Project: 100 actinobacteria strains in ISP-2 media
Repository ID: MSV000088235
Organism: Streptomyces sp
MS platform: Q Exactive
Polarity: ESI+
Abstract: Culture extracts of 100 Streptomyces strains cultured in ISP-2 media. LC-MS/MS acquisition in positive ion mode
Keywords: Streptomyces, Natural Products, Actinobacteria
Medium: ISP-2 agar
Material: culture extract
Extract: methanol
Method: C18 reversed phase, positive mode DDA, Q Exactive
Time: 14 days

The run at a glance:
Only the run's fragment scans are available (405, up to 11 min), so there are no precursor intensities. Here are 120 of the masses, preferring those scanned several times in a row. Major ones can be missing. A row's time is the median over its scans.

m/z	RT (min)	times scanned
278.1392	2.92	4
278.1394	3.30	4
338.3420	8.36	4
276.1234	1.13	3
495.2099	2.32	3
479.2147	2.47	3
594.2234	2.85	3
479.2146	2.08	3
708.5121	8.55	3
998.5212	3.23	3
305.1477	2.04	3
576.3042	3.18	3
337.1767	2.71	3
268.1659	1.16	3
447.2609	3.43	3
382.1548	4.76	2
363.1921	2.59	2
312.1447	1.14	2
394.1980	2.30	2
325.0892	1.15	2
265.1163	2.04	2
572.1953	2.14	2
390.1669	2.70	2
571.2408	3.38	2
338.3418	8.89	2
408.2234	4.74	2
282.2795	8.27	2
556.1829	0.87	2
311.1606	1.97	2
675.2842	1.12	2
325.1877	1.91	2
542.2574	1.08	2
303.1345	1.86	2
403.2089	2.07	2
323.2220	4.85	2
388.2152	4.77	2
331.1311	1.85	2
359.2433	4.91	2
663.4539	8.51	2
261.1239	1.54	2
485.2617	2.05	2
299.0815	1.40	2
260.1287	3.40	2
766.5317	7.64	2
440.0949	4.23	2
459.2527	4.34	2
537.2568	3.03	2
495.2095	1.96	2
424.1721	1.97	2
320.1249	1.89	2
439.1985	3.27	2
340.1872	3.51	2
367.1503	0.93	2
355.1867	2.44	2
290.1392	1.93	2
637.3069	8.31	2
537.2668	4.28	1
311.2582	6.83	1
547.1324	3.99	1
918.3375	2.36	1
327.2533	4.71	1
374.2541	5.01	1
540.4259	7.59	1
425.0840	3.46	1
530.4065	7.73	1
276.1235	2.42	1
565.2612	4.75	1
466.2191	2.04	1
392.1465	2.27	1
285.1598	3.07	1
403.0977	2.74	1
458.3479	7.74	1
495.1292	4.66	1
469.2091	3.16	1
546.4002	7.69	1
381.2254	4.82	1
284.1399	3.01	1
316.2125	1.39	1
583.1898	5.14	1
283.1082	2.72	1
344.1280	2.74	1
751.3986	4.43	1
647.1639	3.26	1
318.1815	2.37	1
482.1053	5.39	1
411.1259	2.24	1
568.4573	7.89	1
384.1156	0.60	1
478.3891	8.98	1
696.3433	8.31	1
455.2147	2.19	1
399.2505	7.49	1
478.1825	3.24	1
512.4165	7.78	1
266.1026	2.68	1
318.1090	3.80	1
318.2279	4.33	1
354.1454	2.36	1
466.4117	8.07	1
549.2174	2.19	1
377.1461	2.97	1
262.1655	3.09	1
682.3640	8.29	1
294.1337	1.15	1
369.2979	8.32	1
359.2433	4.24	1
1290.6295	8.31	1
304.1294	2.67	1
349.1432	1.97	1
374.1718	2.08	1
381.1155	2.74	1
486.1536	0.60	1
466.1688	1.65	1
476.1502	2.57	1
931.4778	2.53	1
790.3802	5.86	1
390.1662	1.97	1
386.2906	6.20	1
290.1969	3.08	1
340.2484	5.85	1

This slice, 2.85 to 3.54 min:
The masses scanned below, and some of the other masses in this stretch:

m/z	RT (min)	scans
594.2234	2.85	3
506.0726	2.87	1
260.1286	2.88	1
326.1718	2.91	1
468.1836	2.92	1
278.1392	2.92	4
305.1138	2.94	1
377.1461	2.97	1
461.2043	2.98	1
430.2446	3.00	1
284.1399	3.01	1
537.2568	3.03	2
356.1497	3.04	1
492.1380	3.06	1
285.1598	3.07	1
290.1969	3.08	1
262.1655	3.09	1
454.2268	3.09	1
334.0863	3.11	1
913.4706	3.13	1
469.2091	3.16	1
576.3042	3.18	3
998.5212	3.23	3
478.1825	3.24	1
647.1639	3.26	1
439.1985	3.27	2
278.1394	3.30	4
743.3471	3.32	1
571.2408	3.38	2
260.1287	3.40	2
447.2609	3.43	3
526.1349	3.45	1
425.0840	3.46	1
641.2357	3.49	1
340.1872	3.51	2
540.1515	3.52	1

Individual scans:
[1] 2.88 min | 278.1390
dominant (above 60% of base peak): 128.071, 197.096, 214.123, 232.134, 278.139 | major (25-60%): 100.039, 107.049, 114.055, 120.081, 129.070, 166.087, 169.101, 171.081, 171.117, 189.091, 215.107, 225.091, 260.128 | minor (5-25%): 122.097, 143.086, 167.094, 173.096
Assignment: The ion is C15H20NO4+.
Assigned peaks:
- m/z 100.039 C4H6NO2+
- m/z 107.049 C7H7O+
- m/z 114.055 C5H8NO2+
- m/z 120.081 C8H10N+
- m/z 122.097 C8H12N+
- m/z 128.071 C6H10NO2+
- m/z 129.070 C10H9+
- m/z 143.086 C11H11+
- m/z 166.087 C9H12NO2+
- m/z 167.094 C9H13NO2+•
- m/z 169.101 C13H13+
- m/z 171.081 C12H11O+
- m/z 171.117 C13H15+
- m/z 173.096 C12H13O+
- m/z 189.091 C12H13O2+
- m/z 197.096 C14H13O+
- m/z 214.123 C14H16NO+
- m/z 215.107 C14H15O2+
- m/z 225.091 C15H13O2+
- m/z 232.134 C14H18NO2+
- m/z 260.128 C15H18NO3+
- m/z 278.139 C15H20NO4+ (precursor)

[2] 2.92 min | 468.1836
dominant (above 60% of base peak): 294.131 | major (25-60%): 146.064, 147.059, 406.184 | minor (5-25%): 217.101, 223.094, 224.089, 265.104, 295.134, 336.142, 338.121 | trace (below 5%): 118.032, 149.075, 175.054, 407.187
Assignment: Neutral losses: C5H8O4 to 336.142, C8H13NO5 to 265.104.

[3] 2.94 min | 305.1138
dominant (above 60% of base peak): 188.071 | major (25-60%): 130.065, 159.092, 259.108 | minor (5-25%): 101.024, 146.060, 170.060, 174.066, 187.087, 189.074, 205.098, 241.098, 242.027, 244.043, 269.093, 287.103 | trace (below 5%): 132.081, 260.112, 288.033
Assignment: 2-(3-carboxypropanoylamino)-3-indol-3-ylpropanoic acid, C15H16N2O5, [M+H]+, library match (level 2). SMILES O=C(O)CCC(=O)NC(Cc1c[nH]c2ccccc12)C(=O)O.
Assigned peaks:
- m/z 101.024 C4H5O3+ from *C(=O)CCC(=O)O
- m/z 130.065 C9H8N+ indolylmethyl (quinolinium)
- m/z 132.081 C9H10N+ from *Cc1c[nH]c2ccccc12
- m/z 146.060 C9H8NO+
- m/z 159.092 C10H11N2+ tryptophan immonium
- m/z 170.060 C11H8NO+
- m/z 187.087 C11H11N2O+
- m/z 188.071 C11H10NO2+ from *C(Cc1c[nH]c2ccccc12)C(=O)O
- m/z 205.098 C11H13N2O2+ from *NC(Cc1c[nH]c2ccccc12)C(=O)O
- m/z 241.098 C14H13N2O2+
- m/z 259.108 C14H15N2O3+
- m/z 269.093 C15H13N2O3+
- m/z 287.103 C15H15N2O4+

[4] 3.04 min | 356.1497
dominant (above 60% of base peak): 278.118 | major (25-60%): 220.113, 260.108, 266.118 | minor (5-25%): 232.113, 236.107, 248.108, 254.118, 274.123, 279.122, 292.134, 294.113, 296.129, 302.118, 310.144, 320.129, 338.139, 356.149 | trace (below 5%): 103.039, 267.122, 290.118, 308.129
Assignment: The ion is C20H22NO5+.
Assigned peaks:
- m/z 103.039 C4H7O3+
- m/z 220.113 C16H14N+
- m/z 232.113 C17H14N+
- m/z 236.107 C16H14NO+
- m/z 248.108 C17H14NO+
- m/z 254.118 C16H16NO2+
- m/z 260.108 C18H14NO+
- m/z 266.118 C17H16NO2+
- m/z 274.123 C19H16NO+
- m/z 278.118 C18H16NO2+
- m/z 290.118 C19H16NO2+
- m/z 292.134 C19H18NO2+
- m/z 294.113 C18H16NO3+
- m/z 296.129 C18H18NO3+
- m/z 302.118 C20H16NO2+
- m/z 308.129 C19H18NO3+
- m/z 310.144 C19H20NO3+
- m/z 320.129 C20H18NO3+
- m/z 338.139 C20H20NO4+
- m/z 356.149 C20H22NO5+ (precursor)

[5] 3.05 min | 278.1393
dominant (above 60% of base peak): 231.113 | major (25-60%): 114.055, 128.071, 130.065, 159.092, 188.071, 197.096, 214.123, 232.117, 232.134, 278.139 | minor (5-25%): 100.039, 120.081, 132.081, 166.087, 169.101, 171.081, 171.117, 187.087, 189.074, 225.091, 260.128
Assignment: Tentative composition C15H20NO4+.
Assigned peaks:
- m/z 100.039 C4H6NO2+
- m/z 114.055 C5H8NO2+
- m/z 120.081 C8H10N+
- m/z 128.071 C6H10NO2+
- m/z 130.065 C9H8N+
- m/z 132.081 C9H10N+
- m/z 166.087 C9H12NO2+
- m/z 169.101 C13H13+
- m/z 171.081 C12H11O+
- m/z 171.117 C13H15+
- m/z 188.071 C11H10NO2+
- m/z 197.096 C14H13O+
- m/z 214.123 C14H16NO+
- m/z 225.091 C15H13O2+
- m/z 232.134 C14H18NO2+
- m/z 260.128 C15H18NO3+
- m/z 278.139 C15H20NO4+ (precursor)

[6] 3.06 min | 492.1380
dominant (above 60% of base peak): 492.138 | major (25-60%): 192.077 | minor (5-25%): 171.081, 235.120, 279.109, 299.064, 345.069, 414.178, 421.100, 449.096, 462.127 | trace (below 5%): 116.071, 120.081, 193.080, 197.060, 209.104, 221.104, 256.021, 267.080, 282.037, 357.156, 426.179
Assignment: Neutral losses: CH2O to 462.127. Low-mass fragments fit 120.081 C8H10N+, 116.071 C5H10NO2+.

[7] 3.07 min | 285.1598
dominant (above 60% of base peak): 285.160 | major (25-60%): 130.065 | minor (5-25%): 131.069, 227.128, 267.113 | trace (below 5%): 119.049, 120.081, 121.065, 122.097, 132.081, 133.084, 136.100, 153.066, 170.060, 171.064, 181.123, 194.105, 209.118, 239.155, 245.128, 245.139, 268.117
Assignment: Tentative composition C17H21N2O2+. This ion alone may not settle the call.
Assigned peaks:
- m/z 121.065 C8H9O+
- m/z 122.097 C8H12N+
- m/z 130.065 C9H8N+
- m/z 132.081 C9H10N+
- m/z 136.100 C8H12N2+•
- m/z 170.060 C11H8NO+
- m/z 181.123 C11H17O2+
- m/z 239.155 C16H19N2+
- m/z 245.128 C14H17N2O2+
- m/z 285.160 C17H21N2O2+ (precursor)

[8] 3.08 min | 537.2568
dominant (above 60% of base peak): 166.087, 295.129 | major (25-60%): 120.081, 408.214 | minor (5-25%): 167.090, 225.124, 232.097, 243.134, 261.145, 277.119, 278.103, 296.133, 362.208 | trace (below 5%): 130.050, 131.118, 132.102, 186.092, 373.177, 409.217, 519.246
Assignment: Ion C25H37N4O9+, likely [M+H]+ of C25H36N4O9; structure open. Likely class: Carboxylic acids and derivatives.
Assigned peaks:
- m/z 120.081 C8H10N+
- m/z 166.087 C9H12NO2+
- m/z 186.092 C12H12NO+
- m/z 225.124 C11H17N2O3+
- m/z 232.097 C13H14NO3+
- m/z 243.134 C11H19N2O4+
- m/z 261.145 C11H21N2O5+
- m/z 277.119 C14H17N2O4+
- m/z 278.103 C14H16NO5+
- m/z 295.129 C14H19N2O5+
- m/z 362.208 C19H28N3O4+
- m/z 408.214 C20H30N3O6+

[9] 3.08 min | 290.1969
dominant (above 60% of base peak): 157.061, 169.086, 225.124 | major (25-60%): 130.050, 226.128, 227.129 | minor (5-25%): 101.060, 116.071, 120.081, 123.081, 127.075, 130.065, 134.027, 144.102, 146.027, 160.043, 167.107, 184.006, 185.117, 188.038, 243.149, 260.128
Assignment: Low-mass fragments fit 144.102 C7H14NO2+, 130.050 C5H8NO3+, 127.075 C7H11O2+, 116.071 C5H10NO2+, 101.060 C5H9O2+.

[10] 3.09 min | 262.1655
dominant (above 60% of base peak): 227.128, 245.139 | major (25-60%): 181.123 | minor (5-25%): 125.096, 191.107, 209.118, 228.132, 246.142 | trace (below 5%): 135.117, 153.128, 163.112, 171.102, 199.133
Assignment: Ion C12H24NO5+, likely [M+NH4]+ of C12H20O5; structure open.
Assigned peaks:
- m/z 125.096 C8H13O+
- m/z 181.123 C11H17O2+
- m/z 191.107 C12H15O2+
- m/z 209.118 C12H17O3+
- m/z 227.128 C12H19O4+
- m/z 245.139 C12H21O5+

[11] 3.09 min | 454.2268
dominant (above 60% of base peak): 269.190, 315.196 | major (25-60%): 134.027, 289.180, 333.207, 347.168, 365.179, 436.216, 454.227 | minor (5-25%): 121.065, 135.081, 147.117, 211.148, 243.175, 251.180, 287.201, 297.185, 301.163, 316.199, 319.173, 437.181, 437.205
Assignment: Tentative composition C23H36NO6S+.
Assigned peaks:
- m/z 121.065 C8H9O+
- m/z 134.027 C4H8NO2S+
- m/z 135.081 C9H11O+
- m/z 147.117 C11H15+
- m/z 211.148 C16H19+
- m/z 243.175 C17H23O+
- m/z 251.180 C19H23+
- m/z 269.190 C19H25O+
- m/z 287.201 C19H27O2+
- m/z 289.180 C18H25O3+
- m/z 297.185 C20H25O2+
- m/z 301.163 C19H25OS+
- m/z 315.196 C20H27O3+
- m/z 319.173 C19H27O2S+
- m/z 333.207 C20H29O4+
- m/z 347.168 C20H27O3S+
- m/z 365.179 C20H29O4S+
- m/z 436.216 C23H34NO5S+
- m/z 454.227 C23H36NO6S+ (precursor)

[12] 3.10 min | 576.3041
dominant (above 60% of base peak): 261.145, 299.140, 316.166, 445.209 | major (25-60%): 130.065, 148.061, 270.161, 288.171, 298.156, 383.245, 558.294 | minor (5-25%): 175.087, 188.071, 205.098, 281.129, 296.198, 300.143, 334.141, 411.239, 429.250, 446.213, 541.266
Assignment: Neutral losses: H2O to 558.294. Low-mass fragments fit 130.065 C9H8N+. Commonly read as 130.065 (indole methylene), though other structures fit. Formula candidates: C29H48NNaO7P+ 0.20.

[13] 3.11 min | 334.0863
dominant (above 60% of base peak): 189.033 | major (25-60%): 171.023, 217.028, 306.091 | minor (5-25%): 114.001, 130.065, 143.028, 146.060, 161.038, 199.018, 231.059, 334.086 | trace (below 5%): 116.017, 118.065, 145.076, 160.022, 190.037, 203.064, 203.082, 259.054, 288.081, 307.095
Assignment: Ion C15H16N3O4S+, likely [M+H]+ of C15H15N3O4S; structure open. Likely class: Carboxylic acids and derivatives.
Assigned peaks:
- m/z 114.001 C4H4NOS+
- m/z 118.065 C8H8N+
- m/z 130.065 C9H8N+
- m/z 143.028 C5H7N2OS+
- m/z 146.060 C9H8NO+
- m/z 199.018 C7H7N2O3S+
- m/z 217.028 C7H9N2O4S+
- m/z 231.059 C12H11N2OS+
- m/z 306.091 C14H16N3O3S+
- m/z 334.086 C15H16N3O4S+ (precursor)
Candidates for C15H15N3O4S [M+H]+, with the chance of each:
- O=C(O)CNC(=O)C1CSC(c2c[nH]c3ccccc23)C(=O)N1 (in silico) (0.15)
- O=CN1C(C(=O)NCC(=O)O)CSC1c1c[nH]c2ccccc12 (in silico) (0.03)
- other (0.82)

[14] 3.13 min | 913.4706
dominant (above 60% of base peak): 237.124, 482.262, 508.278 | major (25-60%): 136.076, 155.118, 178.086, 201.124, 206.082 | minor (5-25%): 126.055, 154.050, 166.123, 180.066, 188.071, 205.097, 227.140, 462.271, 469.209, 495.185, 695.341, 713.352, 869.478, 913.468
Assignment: Neutral losses: CO2 to 869.478. Low-mass fragments fit 166.123 C10H16NO+, 155.118 C8H15N2O+, 154.050 C7H8NO3+, 136.076 C8H10NO+, 126.055 C6H8NO2+. Commonly read as 136.076 (tyrosine immonium), though other structures fit.

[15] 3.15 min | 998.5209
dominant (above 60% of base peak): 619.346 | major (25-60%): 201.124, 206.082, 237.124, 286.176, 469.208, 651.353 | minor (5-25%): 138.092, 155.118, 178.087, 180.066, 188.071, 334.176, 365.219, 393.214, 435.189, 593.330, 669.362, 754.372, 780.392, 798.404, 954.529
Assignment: Neutral losses: CO2 to 954.529. Low-mass fragments fit 155.118 C8H15N2O+, 138.092 C8H12NO+.

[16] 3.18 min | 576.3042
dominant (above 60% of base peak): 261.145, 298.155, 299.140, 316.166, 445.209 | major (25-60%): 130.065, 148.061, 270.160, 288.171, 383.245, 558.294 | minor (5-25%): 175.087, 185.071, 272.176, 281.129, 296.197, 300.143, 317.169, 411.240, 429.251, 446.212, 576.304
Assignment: Neutral losses: H2O to 558.294. Low-mass fragments fit 130.065 C9H8N+. Commonly read as 130.065 (indole methylene), though other structures fit. Formula candidates: C31H43N3NaO6+ 0.11.

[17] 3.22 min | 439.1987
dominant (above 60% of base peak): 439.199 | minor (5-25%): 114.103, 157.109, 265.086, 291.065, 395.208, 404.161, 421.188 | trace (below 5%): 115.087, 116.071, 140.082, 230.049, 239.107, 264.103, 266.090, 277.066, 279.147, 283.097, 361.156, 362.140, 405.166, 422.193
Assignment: Ion C23H27N4O5+, likely [M+H]+ of C23H26N4O5; structure open.
Assigned peaks:
- m/z 114.103 C5H12N3+
- m/z 115.087 C5H11N2O+
- m/z 140.082 C6H10N3O+
- m/z 157.109 C6H13N4O+
- m/z 239.107 C16H15O2+
- m/z 264.103 C17H14NO2+
- m/z 265.086 C17H13O3+
- m/z 283.097 C17H15O4+
- m/z 291.065 C18H11O4+
- m/z 361.156 C22H21N2O3+
- m/z 362.140 C22H20NO4+
- m/z 395.208 C22H27N4O3+
- m/z 404.161 C23H22N3O4+
- m/z 421.188 C23H25N4O4+
- m/z 439.199 C23H27N4O5+ (precursor)
Candidates for C23H26N4O5 [M+H]+, with the chance of each:
- NC(N)=NCCCCNC(=O)C=Cc1ccc2c(c1)C(C(=O)O)C(c1ccc(O)cc1)O2 (0.09)
- NC(N)=NCCCCNC(=O)C1c2cc(C=CC(=O)O)ccc2OC1c1ccc(O)cc1 (0.09)
- N=C(N)NCCCCNC(=O)C1C(=Cc2ccc(O)cc2)C(=O)OC1c1ccc(O)cc1 (in silico) (0.03)
- other (0.79)

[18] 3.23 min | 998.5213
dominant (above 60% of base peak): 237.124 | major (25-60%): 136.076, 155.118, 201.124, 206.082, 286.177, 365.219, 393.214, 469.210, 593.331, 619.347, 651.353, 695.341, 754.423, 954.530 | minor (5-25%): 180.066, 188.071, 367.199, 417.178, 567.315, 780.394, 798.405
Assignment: Neutral losses: CO2 to 954.530. Low-mass fragments fit 155.118 C8H15N2O+, 136.076 C8H10NO+. Commonly read as 136.076 (tyrosine immonium), though other structures fit.

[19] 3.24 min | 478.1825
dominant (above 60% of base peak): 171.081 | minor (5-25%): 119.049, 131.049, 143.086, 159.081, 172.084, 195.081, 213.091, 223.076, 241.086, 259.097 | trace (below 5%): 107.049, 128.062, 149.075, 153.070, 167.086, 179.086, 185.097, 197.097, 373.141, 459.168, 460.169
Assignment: Low-mass fragments fit 143.086 C11H11+. Formula candidates: C22H28N3O9+ 0.33.

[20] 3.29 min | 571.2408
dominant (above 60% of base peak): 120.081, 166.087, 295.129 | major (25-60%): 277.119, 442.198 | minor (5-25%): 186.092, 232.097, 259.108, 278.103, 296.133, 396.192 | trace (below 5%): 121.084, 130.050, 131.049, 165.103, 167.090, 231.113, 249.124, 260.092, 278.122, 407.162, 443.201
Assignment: Ion C28H35N4O9+, likely [M+H]+ of C28H34N4O9; structure open. Likely class: Carboxylic acids and derivatives.
Assigned peaks:
- m/z 120.081 C8H10N+
- m/z 165.103 C9H13N2O+
- m/z 166.087 C9H12NO2+
- m/z 186.092 C12H12NO+
- m/z 232.097 C13H14NO3+
- m/z 259.108 C14H15N2O3+
- m/z 277.119 C14H17N2O4+
- m/z 278.103 C14H16NO5+
- m/z 295.129 C14H19N2O5+
- m/z 396.192 C22H26N3O4+
- m/z 442.198 C23H28N3O6+
Candidates for C28H34N4O9 [M+H]+, with the chance of each:
- NC(CCC(=O)NC(Cc1ccccc1)C(=O)NC(CCC(=O)NC(Cc1ccccc1)C(=O)O)C(=O)O)C(=O)O (in silico) (0.22)
- other (0.78)

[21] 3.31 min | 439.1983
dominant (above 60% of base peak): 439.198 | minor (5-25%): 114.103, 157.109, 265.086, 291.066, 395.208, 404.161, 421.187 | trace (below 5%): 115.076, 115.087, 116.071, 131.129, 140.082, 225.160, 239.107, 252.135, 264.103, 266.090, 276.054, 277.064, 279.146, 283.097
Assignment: Ion C23H27N4O5+, likely [M+H]+ of C23H26N4O5; structure open.
Assigned peaks:
- m/z 114.103 C5H12N3+
- m/z 115.076 C6H11O2+
- m/z 115.087 C5H11N2O+
- m/z 116.071 C5H10NO2+
- m/z 131.129 C5H15N4+
- m/z 140.082 C6H10N3O+
- m/z 157.109 C6H13N4O+
- m/z 225.160 C12H21N2O2+
- m/z 239.107 C16H15O2+
- m/z 252.135 C12H18N3O3+
- m/z 264.103 C17H14NO2+
- m/z 265.086 C17H13O3+
- m/z 279.146 C13H19N4O3+
- m/z 283.097 C17H15O4+
- m/z 291.066 C18H11O4+
- m/z 395.208 C22H27N4O3+
- m/z 404.161 C23H22N3O4+
- m/z 421.187 C23H25N4O4+
- m/z 439.198 C23H27N4O5+ (precursor)
Candidates for C23H26N4O5 [M+H]+, with the chance of each:
- NC(N)=NCCCCNC(=O)C=Cc1ccc2c(c1)C(C(=O)O)C(c1ccc(O)cc1)O2 (0.09)
- NC(N)=NCCCCNC(=O)C1c2cc(C=CC(=O)O)ccc2OC1c1ccc(O)cc1 (0.09)
- N=C(N)NCCCCNC(=O)C1C(=Cc2ccc(O)cc2)C(=O)OC1c1ccc(O)cc1 (in silico) (0.03)
- other (0.79)

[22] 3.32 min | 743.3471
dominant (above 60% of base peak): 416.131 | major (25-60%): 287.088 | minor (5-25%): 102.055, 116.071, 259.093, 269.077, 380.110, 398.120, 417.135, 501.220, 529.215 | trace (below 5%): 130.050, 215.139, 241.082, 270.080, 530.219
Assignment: Low-mass fragments fit 116.071 C5H10NO2+, 102.055 C4H8NO2+.

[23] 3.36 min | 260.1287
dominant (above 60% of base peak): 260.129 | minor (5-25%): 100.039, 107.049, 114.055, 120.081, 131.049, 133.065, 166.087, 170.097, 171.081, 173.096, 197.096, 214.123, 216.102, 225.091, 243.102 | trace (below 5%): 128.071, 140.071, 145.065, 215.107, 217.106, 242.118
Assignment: The ion is C15H18NO3+.
Assigned peaks:
- m/z 100.039 C4H6NO2+
- m/z 107.049 C7H7O+
- m/z 114.055 C5H8NO2+
- m/z 120.081 C8H10N+
- m/z 128.071 C6H10NO2+
- m/z 131.049 C9H7O+
- m/z 133.065 C9H9O+
- m/z 140.071 C7H10NO2+
- m/z 145.065 C10H9O+
- m/z 166.087 C9H12NO2+
- m/z 170.097 C12H12N+
- m/z 171.081 C12H11O+
- m/z 173.096 C12H13O+
- m/z 197.096 C14H13O+
- m/z 214.123 C14H16NO+
- m/z 215.107 C14H15O2+
- m/z 216.102 C13H14NO2+
- m/z 225.091 C15H13O2+
- m/z 242.118 C15H16NO2+
- m/z 243.102 C15H15O3+
- m/z 260.129 C15H18NO3+ (precursor)

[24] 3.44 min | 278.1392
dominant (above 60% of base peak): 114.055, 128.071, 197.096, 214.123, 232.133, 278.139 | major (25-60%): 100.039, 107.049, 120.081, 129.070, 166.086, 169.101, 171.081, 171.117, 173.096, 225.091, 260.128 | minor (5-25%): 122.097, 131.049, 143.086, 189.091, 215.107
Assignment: The ion is C15H20NO4+.
Assigned peaks:
- m/z 100.039 C4H6NO2+
- m/z 107.049 C7H7O+
- m/z 114.055 C5H8NO2+
- m/z 120.081 C8H10N+
- m/z 122.097 C8H12N+
- m/z 128.071 C6H10NO2+
- m/z 129.070 C10H9+
- m/z 131.049 C9H7O+
- m/z 143.086 C11H11+
- m/z 166.086 C9H12NO2+
- m/z 169.101 C13H13+
- m/z 171.081 C12H11O+
- m/z 171.117 C13H15+
- m/z 173.096 C12H13O+
- m/z 189.091 C12H13O2+
- m/z 197.096 C14H13O+
- m/z 214.123 C14H16NO+
- m/z 215.107 C14H15O2+
- m/z 225.091 C15H13O2+
- m/z 232.133 C14H18NO2+
- m/z 260.128 C15H18NO3+
- m/z 278.139 C15H20NO4+ (precursor)

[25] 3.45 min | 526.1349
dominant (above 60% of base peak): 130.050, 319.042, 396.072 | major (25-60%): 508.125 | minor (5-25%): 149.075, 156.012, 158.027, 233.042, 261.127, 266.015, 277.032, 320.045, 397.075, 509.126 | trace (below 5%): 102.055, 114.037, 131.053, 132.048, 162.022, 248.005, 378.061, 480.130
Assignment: Neutral losses: H2O to 508.125. Low-mass fragments fit 130.050 C5H8NO3+.

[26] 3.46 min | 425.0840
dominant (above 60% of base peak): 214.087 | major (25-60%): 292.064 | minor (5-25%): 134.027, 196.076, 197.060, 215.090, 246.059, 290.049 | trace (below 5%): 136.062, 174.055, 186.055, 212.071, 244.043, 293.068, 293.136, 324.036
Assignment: Formula candidates: C18H21N2O6S2+ 0.36.

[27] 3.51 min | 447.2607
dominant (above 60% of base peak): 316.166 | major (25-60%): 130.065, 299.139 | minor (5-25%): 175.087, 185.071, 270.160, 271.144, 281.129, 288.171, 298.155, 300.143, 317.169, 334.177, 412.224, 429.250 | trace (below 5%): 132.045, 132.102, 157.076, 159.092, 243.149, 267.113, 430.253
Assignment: Ion C23H35N4O5+, likely [M+H]+ of C23H34N4O5; structure open.
Assigned peaks:
- m/z 130.065 C9H8N+
- m/z 159.092 C10H11N2+
- m/z 175.087 C10H11N2O+
- m/z 185.071 C11H9N2O+
- m/z 243.149 C15H19N2O+
- m/z 270.160 C16H20N3O+
- m/z 271.144 C16H19N2O2+
- m/z 288.171 C16H22N3O2+
- m/z 298.155 C17H20N3O2+
- m/z 299.139 C17H19N2O3+
- m/z 316.166 C17H22N3O3+
- m/z 334.177 C17H24N3O4+
- m/z 412.224 C23H30N3O4+
- m/z 429.250 C23H33N4O4+

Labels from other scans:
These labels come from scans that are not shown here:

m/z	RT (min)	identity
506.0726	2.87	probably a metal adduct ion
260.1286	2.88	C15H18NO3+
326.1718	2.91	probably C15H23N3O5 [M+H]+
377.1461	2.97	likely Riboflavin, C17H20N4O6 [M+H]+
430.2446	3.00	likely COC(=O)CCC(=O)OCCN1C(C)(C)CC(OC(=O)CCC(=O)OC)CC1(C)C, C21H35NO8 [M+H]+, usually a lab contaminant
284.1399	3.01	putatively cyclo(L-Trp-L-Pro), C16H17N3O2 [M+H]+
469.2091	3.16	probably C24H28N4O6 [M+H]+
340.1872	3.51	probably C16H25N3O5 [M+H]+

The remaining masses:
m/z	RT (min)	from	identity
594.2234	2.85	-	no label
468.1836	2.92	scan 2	no label
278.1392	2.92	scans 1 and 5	C15H20NO4+
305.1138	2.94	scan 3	putatively 2-(3-carboxypropanoylamino)-3-indol-3-ylpropanoic acid, C15H16N2O5 [M+H]+
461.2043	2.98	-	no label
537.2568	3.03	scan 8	probably C25H36N4O9 [M+H]+
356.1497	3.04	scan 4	C20H22NO5+
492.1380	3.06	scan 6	no label
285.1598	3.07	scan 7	tentatively C17H21N2O2+
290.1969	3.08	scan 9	no label
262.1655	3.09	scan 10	probably C12H20O5 [M+NH4]+
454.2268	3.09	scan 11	tentatively C23H36NO6S+
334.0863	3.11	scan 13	probably C15H15N3O4S [M+H]+
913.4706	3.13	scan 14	no label
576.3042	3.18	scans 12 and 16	no label
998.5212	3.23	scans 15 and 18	no label
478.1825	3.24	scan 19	no label
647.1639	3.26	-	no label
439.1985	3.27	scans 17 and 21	probably C23H26N4O5 [M+H]+
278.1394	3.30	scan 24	C15H20NO4+
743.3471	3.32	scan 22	no label
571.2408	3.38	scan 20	probably C28H34N4O9 [M+H]+
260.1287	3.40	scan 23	C15H18NO3+
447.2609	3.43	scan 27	probably C23H34N4O5 [M+H]+
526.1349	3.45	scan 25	no label
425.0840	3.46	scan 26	no label
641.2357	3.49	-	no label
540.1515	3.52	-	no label